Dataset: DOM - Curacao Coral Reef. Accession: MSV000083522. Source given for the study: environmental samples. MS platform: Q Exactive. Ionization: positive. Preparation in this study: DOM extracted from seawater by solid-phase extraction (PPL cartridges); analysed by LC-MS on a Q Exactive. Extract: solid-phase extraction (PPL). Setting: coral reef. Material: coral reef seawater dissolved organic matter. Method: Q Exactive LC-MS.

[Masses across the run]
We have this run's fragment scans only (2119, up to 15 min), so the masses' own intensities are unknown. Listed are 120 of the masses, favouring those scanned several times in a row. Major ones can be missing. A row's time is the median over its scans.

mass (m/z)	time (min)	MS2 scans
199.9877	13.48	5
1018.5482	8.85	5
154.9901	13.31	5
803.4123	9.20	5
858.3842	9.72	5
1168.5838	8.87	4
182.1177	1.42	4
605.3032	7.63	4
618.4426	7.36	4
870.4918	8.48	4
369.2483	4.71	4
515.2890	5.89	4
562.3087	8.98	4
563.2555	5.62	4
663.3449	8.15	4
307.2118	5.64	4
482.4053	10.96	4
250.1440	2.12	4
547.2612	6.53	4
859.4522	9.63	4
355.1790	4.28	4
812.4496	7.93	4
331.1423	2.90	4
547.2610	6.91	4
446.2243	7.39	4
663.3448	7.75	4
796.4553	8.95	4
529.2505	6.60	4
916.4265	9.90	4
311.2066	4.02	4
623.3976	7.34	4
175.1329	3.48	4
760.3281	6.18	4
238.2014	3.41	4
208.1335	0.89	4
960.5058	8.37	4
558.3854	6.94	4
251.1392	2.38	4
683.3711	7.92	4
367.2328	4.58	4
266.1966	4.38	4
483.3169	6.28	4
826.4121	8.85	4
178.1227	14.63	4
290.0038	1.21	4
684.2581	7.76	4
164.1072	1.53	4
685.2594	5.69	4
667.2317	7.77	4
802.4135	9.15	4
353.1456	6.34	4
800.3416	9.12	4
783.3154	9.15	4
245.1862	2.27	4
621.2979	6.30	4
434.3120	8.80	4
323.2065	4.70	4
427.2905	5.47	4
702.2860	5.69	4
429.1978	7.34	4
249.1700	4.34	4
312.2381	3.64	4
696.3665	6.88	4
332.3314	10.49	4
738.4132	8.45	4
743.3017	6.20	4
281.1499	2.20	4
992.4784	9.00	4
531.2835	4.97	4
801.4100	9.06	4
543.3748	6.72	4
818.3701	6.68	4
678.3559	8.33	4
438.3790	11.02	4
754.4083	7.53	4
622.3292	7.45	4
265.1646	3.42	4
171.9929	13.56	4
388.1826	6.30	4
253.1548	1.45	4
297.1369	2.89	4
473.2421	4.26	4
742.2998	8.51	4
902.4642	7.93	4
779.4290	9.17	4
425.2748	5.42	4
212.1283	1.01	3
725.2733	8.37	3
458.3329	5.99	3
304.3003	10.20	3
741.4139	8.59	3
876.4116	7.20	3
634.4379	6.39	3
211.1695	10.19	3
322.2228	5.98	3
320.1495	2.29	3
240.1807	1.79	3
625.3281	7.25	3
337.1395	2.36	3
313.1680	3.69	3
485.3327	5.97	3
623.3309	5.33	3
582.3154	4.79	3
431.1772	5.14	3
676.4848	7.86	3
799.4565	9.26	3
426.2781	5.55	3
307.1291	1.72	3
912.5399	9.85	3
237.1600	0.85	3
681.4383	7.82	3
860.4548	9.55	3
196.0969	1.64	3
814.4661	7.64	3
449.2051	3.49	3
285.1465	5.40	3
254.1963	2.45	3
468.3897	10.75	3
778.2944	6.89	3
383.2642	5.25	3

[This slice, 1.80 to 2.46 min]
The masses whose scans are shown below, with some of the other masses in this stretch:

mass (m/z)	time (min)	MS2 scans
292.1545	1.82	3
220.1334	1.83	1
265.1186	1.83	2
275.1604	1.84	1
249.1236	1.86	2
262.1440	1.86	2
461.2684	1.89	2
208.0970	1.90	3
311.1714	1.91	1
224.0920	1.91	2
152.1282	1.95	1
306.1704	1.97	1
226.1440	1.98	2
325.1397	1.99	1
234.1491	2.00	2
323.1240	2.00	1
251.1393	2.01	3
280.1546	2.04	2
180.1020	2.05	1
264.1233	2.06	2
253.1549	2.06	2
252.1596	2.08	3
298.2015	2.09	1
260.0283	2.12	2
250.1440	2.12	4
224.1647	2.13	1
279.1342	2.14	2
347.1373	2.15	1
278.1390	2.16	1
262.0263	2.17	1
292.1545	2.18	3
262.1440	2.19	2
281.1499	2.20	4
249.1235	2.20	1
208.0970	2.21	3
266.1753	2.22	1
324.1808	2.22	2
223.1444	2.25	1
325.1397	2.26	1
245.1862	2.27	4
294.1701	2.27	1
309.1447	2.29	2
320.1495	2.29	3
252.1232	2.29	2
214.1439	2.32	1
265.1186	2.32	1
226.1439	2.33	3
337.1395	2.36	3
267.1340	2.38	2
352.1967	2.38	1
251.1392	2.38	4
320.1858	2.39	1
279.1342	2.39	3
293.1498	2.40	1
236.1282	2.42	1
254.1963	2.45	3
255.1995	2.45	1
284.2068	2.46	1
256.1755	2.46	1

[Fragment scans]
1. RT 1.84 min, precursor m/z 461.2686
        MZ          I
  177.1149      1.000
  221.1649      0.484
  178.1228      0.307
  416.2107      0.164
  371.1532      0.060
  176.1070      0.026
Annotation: Neutral losses: C2H7N to 416.2107. Ranked ion formulas (unconfirmed): C22H41N2O6S+, score 0.13. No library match.

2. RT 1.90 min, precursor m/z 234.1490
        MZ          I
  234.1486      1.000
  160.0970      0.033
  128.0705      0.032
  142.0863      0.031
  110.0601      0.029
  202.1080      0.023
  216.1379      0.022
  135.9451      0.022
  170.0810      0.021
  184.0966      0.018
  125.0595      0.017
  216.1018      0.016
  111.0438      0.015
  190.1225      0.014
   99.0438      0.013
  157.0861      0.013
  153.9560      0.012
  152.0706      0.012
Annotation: Ion formula C14H20NO2+; adduct and structure open. (p = 0.97).
Peak formulas, by exact mass: 99.0438 C5H7O2+; 110.0601 C6H8NO+; 111.0438 C6H7O2+; 125.0595 C7H9O2+; 128.0705 C6H10NO2+; 142.0863 C7H12NO2+; 152.0706 C8H10NO2+; 190.1225 C12H16NO+; 216.1379 C14H18NO+; 234.1486 C14H20NO2+ (precursor)

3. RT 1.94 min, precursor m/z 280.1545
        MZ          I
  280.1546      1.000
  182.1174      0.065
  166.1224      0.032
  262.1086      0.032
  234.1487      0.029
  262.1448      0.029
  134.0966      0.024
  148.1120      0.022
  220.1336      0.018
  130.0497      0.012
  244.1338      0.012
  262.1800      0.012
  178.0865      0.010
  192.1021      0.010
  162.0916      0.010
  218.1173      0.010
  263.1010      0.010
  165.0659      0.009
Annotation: Ion formula C15H22NO4+; adduct and structure open. (p = 1.00).
Peak formulas, by exact mass: 130.0497 C5H8NO3+; 134.0966 C9H12N+; 148.1120 C10H14N+; 162.0916 C10H12NO+; 166.1224 C10H16NO+; 178.0865 C10H12NO2+; 182.1174 C10H16NO2+; 192.1021 C11H14NO2+; 218.1173 C13H16NO2+; 220.1336 C13H18NO2+; 234.1487 C14H20NO2+; 244.1338 C15H18NO2+; 262.1448 C15H20NO3+; 280.1546 C15H22NO4+ (precursor)

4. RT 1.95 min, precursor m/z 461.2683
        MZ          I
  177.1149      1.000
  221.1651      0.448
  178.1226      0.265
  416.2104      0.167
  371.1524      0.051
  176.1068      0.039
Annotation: Neutral losses: C2H7N to 416.2104. Ranked ion formulas (unconfirmed): C22H41N2O6S+, score 0.38. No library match.

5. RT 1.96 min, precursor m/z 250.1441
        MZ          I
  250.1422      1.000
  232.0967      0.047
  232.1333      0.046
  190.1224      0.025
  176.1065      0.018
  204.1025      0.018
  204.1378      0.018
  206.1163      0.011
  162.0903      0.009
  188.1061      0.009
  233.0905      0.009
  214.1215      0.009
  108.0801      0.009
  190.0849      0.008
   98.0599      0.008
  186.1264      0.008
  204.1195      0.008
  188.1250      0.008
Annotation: Neutral losses: H2O to 232.1333, CH2O2 to 204.1378, C2H6O to 204.1025, C2H4O2 to 190.1224. Small ions: 98.0599 C5H8NO+. No confident formula. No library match.

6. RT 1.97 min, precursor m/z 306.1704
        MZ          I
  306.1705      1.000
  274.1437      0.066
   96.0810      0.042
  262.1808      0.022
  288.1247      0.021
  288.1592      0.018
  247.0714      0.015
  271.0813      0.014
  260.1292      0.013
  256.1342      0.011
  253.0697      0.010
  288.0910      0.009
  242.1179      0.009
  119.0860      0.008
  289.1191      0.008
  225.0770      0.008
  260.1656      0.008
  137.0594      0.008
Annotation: Ion C17H24NO4+, likely [M+H]+ of C17H23NO4; structure open. (p = 0.83).
Peak formulas, by exact mass: 96.0810 C6H10N+; 119.0860 C9H11+; 137.0594 C8H9O2+; 242.1179 C15H16NO2+; 256.1342 C16H18NO2+; 262.1808 C16H24NO2+; 274.1437 C16H20NO3+; 288.1592 C17H22NO3+; 306.1705 C17H24NO4+ (precursor)

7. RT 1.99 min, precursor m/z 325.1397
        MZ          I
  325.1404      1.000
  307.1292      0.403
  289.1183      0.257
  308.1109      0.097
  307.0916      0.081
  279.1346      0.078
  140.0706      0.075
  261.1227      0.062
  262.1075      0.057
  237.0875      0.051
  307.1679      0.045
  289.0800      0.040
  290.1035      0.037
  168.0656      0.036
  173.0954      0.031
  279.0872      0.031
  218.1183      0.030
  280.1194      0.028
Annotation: Ion formula C15H21N2O6+; adduct and structure open. (p = 0.99).
Peak formulas, by exact mass: 140.0706 C7H10NO2+; 168.0656 C8H10NO3+; 173.0954 C12H13O+; 218.1183 C13H16NO2+; 237.0875 C11H13N2O4+; 261.1227 C14H17N2O3+; 262.1075 C14H16NO4+; 279.0872 C14H15O6+; 279.1346 C14H19N2O4+; 289.1183 C15H17N2O4+; 290.1035 C15H16NO5+; 307.1292 C15H19N2O5+; 325.1404 C15H21N2O6+ (precursor)

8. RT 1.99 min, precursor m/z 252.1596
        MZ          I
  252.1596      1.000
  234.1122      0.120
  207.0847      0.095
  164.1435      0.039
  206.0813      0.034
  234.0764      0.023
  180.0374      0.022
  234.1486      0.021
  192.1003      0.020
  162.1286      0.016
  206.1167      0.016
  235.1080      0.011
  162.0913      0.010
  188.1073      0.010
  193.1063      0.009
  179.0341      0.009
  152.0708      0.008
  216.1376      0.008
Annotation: Ion formula C14H22NO3+; adduct and structure open. This ion alone may not settle the call.

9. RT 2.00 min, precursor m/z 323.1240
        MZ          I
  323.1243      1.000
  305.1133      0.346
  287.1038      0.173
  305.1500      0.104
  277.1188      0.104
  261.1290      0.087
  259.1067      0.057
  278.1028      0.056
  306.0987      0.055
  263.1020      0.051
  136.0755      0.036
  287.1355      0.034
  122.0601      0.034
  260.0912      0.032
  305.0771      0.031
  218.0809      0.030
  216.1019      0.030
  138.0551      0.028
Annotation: Ion formula C15H19N2O6+; adduct and structure open. (p = 0.99).
Peak formulas, by exact mass: 122.0601 C7H8NO+; 136.0755 C8H10NO+; 138.0551 C7H8NO2+; 216.1019 C13H14NO2+; 218.0809 C12H12NO3+; 260.0912 C14H14NO4+; 263.1020 C13H15N2O4+; 277.1188 C14H17N2O4+; 278.1028 C14H16NO5+; 287.1038 C15H15N2O4+; 305.1133 C15H17N2O5+; 323.1243 C15H19N2O6+ (precursor)

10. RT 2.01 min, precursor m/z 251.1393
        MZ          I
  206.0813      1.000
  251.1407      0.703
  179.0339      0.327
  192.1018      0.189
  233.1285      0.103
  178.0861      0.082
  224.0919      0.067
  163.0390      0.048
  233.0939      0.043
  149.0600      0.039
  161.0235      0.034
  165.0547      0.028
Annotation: Neutral losses: H2O to 233.1285, C2H7N to 206.0813. No confident formula. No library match.

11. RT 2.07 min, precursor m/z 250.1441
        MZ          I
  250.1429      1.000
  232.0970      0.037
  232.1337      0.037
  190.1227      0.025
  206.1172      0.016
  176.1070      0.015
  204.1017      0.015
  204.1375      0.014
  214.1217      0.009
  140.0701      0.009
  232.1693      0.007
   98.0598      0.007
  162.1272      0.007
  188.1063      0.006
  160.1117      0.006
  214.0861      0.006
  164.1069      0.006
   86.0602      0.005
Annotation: Ion formula C14H20NO3+; adduct and structure open. (p = 1.00).
Peak formulas, by exact mass: 86.0602 C4H8NO+; 98.0598 C5H8NO+; 140.0701 C7H10NO2+; 160.1117 C11H14N+; 162.1272 C11H16N+; 164.1069 C10H14NO+; 176.1070 C11H14NO+; 188.1063 C12H14NO+; 190.1227 C12H16NO+; 204.1017 C12H14NO2+; 204.1375 C13H18NO+; 206.1172 C12H16NO2+; 232.1337 C14H18NO2+; 250.1429 C14H20NO3+ (precursor)

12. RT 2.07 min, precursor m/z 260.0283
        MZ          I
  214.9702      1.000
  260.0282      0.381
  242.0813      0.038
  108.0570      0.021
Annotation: Neutral losses: C2H7N to 214.9702. Ranked ion formulas (unconfirmed): C10H15BrNO2+, score 0.18. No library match.

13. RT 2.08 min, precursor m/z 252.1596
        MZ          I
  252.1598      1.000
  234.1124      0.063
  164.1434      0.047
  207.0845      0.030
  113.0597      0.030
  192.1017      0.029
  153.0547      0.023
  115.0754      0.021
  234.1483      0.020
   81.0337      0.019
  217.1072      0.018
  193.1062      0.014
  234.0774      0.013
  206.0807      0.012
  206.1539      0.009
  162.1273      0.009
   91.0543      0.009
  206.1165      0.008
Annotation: Tentative composition C14H22NO3+. (p = 0.60).
Peak formulas, by exact mass: 81.0337 C5H5O+; 91.0543 C7H7+; 113.0597 C6H9O2+; 115.0754 C6H11O2+; 153.0547 C8H9O3+; 162.1273 C11H16N+; 164.1434 C11H18N+; 192.1017 C11H14NO2+; 206.1539 C13H20NO+; 234.1483 C14H20NO2+; 252.1598 C14H22NO3+ (precursor)

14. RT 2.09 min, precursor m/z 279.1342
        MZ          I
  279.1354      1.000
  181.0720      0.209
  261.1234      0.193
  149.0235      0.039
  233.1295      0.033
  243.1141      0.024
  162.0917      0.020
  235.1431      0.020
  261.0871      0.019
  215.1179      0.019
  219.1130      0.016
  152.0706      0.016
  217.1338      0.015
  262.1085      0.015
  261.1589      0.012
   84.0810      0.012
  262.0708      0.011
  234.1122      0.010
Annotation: Tentative composition C14H19N2O4+. (p = 0.51).
Peak formulas, by exact mass: 84.0810 C5H10N+; 149.0235 C8H5O3+; 152.0706 C8H10NO2+; 162.0917 C10H12NO+; 215.1179 C13H15N2O+; 217.1338 C13H17N2O+; 219.1130 C12H15N2O2+; 233.1295 C13H17N2O2+; 234.1122 C13H16NO3+; 261.1234 C14H17N2O3+; 279.1354 C14H19N2O4+ (precursor)

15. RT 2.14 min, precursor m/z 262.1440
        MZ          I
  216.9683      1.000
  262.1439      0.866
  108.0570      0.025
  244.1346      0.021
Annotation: Ion formula C15H20NO3+; adduct and structure open. This scan alone may not settle the call.

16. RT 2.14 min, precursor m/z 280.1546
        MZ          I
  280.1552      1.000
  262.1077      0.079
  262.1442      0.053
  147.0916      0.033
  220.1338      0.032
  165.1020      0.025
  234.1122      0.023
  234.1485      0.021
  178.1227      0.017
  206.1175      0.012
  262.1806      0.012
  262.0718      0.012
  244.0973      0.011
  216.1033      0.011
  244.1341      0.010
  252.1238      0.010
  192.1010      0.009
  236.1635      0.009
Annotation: Tentative composition C15H22NO4+. (p = 0.80).
Peak formulas, by exact mass: 178.1227 C11H16NO+; 192.1010 C11H14NO2+; 206.1175 C12H16NO2+; 220.1338 C13H18NO2+; 234.1122 C13H16NO3+; 234.1485 C14H20NO2+; 244.1341 C15H18NO2+; 252.1238 C13H18NO4+; 262.1442 C15H20NO3+; 280.1552 C15H22NO4+ (precursor)

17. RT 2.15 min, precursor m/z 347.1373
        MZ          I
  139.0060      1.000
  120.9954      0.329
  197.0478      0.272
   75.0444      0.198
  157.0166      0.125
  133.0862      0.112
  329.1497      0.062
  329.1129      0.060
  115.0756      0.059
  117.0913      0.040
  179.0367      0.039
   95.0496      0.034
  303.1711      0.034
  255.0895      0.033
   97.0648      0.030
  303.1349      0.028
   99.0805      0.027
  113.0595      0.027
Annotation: Small ions: 133.0862 C6H13O3+, 115.0756 C6H11O2+, 75.0444 C3H7O2+. Ranked ion formulas (unconfirmed): C14H24N2O6P+, score 0.27. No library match.

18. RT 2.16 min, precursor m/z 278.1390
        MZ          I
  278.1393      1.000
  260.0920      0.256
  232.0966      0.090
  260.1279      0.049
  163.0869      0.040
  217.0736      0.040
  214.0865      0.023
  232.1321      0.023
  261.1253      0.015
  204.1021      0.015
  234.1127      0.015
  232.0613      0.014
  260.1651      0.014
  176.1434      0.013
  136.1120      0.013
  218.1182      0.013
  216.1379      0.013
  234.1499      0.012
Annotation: Ion formula C15H20NO4+; adduct and structure open.

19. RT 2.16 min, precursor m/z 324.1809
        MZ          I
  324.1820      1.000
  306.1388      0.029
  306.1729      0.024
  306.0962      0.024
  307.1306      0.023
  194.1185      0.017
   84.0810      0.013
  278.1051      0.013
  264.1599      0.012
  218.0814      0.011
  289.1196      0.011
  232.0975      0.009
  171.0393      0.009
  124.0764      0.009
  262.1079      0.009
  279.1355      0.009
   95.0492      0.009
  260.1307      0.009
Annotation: Tentative composition C17H26NO5+.

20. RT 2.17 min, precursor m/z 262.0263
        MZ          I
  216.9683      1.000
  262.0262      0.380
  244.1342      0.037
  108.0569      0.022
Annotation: Reads as inorganic or metal-containing ion. (p = 0.80)

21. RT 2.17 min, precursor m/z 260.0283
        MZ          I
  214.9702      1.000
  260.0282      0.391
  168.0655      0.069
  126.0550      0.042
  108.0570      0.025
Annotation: Neutral losses: C2H7N to 214.9702. No confident formula. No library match.

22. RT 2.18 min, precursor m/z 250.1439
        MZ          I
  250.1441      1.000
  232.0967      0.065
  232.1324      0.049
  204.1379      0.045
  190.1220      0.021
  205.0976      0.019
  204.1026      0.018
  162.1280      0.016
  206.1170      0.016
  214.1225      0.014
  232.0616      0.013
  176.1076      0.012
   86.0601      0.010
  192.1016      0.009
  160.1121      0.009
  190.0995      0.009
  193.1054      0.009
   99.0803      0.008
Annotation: Ion formula C14H20NO3+; adduct and structure open. (p = 1.00).
Peak formulas, by exact mass: 86.0601 C4H8NO+; 99.0803 C6H11O+; 160.1121 C11H14N+; 162.1280 C11H16N+; 176.1076 C11H14NO+; 190.0995 C12H14O2+•; 190.1220 C12H16NO+; 192.1016 C11H14NO2+; 204.1026 C12H14NO2+; 204.1379 C13H18NO+; 206.1170 C12H16NO2+; 214.1225 C14H16NO+; 232.1324 C14H18NO2+; 250.1441 C14H20NO3+ (precursor)

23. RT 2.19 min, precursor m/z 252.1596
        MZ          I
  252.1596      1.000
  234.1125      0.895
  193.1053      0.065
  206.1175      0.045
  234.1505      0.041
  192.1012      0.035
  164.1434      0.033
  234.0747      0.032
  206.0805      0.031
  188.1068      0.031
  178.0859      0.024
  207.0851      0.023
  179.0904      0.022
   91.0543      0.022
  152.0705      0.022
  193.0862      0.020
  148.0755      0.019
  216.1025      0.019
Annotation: Ion formula C14H22NO3+; adduct and structure open. This ion alone may not settle the call.

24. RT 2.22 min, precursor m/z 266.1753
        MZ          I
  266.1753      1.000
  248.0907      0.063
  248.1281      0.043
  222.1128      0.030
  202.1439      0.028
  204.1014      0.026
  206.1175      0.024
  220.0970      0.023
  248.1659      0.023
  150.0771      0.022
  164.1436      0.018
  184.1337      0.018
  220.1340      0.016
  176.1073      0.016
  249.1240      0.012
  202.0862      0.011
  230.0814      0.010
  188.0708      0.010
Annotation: Tentative composition C15H24NO3+.

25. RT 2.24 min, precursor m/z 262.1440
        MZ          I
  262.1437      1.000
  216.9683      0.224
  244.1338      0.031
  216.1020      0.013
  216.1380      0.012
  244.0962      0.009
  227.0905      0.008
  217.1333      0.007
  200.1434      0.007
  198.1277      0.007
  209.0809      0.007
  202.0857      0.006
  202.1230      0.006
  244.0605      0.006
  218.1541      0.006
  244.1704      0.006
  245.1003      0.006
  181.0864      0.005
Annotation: Ion formula C15H20NO3+; adduct and structure open. This scan alone may not settle the call.

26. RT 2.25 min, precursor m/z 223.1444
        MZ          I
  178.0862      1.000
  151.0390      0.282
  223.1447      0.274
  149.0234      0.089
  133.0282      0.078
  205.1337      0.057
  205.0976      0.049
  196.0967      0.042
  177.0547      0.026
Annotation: Tentative composition C12H19N2O2+. (p = 0.84).
Peak formulas, by exact mass: 178.0862 C10H12NO2+; 205.1337 C12H17N2O+; 223.1447 C12H19N2O2+ (precursor)

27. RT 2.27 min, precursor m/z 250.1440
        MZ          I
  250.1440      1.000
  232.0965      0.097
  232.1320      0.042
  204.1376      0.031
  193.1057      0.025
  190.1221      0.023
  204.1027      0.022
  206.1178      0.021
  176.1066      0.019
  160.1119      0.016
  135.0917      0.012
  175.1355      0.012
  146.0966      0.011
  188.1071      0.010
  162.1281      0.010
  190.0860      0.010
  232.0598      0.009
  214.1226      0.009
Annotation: Ion formula C14H20NO3+; adduct and structure open. (p = 0.95).
Peak formulas, by exact mass: 146.0966 C10H12N+; 160.1119 C11H14N+; 162.1281 C11H16N+; 175.1355 C12H17N+•; 176.1066 C11H14NO+; 188.1071 C12H14NO+; 190.0860 C11H12NO2+; 190.1221 C12H16NO+; 204.1027 C12H14NO2+; 204.1376 C13H18NO+; 206.1178 C12H16NO2+; 214.1226 C14H16NO+; 250.1440 C14H20NO3+ (precursor)

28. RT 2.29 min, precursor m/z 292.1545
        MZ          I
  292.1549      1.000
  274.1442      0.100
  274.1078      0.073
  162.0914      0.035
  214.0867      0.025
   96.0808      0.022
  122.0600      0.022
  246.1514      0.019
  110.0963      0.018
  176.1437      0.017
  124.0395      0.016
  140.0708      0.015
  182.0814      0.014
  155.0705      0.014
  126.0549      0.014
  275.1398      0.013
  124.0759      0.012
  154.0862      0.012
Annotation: Ion formula C16H22NO4+; adduct and structure open. This scan alone may not settle the call. (p = 0.97).
Peak formulas, by exact mass: 96.0808 C6H10N+; 110.0963 C7H12N+; 122.0600 C7H8NO+; 124.0395 C6H6NO2+; 124.0759 C7H10NO+; 126.0549 C6H8NO2+; 140.0708 C7H10NO2+; 154.0862 C8H12NO2+; 155.0705 C8H11O3+; 162.0914 C10H12NO+; 176.1437 C12H18N+; 182.0814 C9H12NO3+; 214.0867 C13H12NO2+; 274.1442 C16H20NO3+; 292.1549 C16H22NO4+ (precursor)

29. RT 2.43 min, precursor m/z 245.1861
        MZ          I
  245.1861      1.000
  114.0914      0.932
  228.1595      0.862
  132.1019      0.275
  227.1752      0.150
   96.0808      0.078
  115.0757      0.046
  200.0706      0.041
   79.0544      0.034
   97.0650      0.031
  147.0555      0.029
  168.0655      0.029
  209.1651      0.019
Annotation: [M+H]+ of C12H24N2O3, probably N-(6-aminohexanoyl)-6-aminohexanoic acid, NCCCCCC(=O)NCCCCCC(=O)O. (p = 0.74). Likely class: Fatty Acyls.
Peak formulas, by exact mass: 96.0808 C6H10N+; 114.0914 C6H12NO+ (piece *C(=O)CCCCCN); 115.0757 C6H11O2+ (piece *CCCCCC(=O)O); 132.1019 C6H14NO2+ (piece *NCCCCCC(=O)O); 227.1752 C12H23N2O2+; 228.1595 C12H22NO3+; 245.1861 C12H25N2O3+ (precursor)
Structure candidates for C12H24N2O3 [M+H]+, most likely first: N-(6-aminohexanoyl)-6-aminohexanoic acid, NCCCCCC(=O)NCCCCCC(=O)O, p=0.74; something else, p=0.26

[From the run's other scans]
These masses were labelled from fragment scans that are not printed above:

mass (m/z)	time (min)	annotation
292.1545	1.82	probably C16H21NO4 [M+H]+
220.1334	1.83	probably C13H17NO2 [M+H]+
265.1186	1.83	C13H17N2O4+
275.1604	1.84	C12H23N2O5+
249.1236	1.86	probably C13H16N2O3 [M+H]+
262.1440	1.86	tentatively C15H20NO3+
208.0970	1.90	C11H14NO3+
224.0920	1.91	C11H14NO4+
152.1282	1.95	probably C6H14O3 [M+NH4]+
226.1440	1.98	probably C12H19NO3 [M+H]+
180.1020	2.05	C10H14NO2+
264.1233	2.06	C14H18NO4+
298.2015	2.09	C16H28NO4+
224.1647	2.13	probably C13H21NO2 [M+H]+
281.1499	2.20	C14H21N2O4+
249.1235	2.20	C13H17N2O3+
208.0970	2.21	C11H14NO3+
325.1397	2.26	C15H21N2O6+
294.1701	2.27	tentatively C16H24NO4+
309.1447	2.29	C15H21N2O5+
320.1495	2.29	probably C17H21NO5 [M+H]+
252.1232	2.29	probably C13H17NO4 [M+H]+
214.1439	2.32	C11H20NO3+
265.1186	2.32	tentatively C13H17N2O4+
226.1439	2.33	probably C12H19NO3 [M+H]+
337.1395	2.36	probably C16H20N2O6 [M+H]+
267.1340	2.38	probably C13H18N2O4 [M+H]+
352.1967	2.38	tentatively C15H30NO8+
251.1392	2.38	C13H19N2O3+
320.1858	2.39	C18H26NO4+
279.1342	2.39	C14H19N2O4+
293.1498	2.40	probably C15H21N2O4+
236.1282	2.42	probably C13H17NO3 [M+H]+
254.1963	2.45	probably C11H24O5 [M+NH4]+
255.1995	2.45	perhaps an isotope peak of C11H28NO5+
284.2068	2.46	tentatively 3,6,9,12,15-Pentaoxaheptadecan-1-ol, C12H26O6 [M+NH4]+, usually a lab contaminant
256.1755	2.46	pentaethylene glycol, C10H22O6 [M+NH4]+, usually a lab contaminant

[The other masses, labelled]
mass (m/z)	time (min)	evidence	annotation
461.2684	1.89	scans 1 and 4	no label
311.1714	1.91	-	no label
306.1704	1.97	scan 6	probably C17H23NO4 [M+H]+
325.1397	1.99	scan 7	C15H21N2O6+
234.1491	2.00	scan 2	C14H20NO2+
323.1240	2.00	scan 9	C15H19N2O6+
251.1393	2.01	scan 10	no label
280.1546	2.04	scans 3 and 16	C15H22NO4+
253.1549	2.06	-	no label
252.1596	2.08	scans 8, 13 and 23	probably C14H22NO3+
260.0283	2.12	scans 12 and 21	no label
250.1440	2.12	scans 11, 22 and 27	C14H20NO3+
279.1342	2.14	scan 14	tentatively C14H19N2O4+
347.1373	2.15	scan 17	no label
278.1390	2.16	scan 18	probably C15H20NO4+
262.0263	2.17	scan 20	probably an inorganic or metal-containing ion
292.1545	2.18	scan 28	probably C16H22NO4+
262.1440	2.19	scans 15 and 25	probably C15H20NO3+
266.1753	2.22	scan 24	tentatively C15H24NO3+
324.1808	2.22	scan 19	tentatively C17H26NO5+
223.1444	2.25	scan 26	tentatively C12H19N2O2+
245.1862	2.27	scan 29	likely N-(6-aminohexanoyl)-6-aminohexanoic acid, C12H24N2O3 [M+H]+, usually a lab contaminant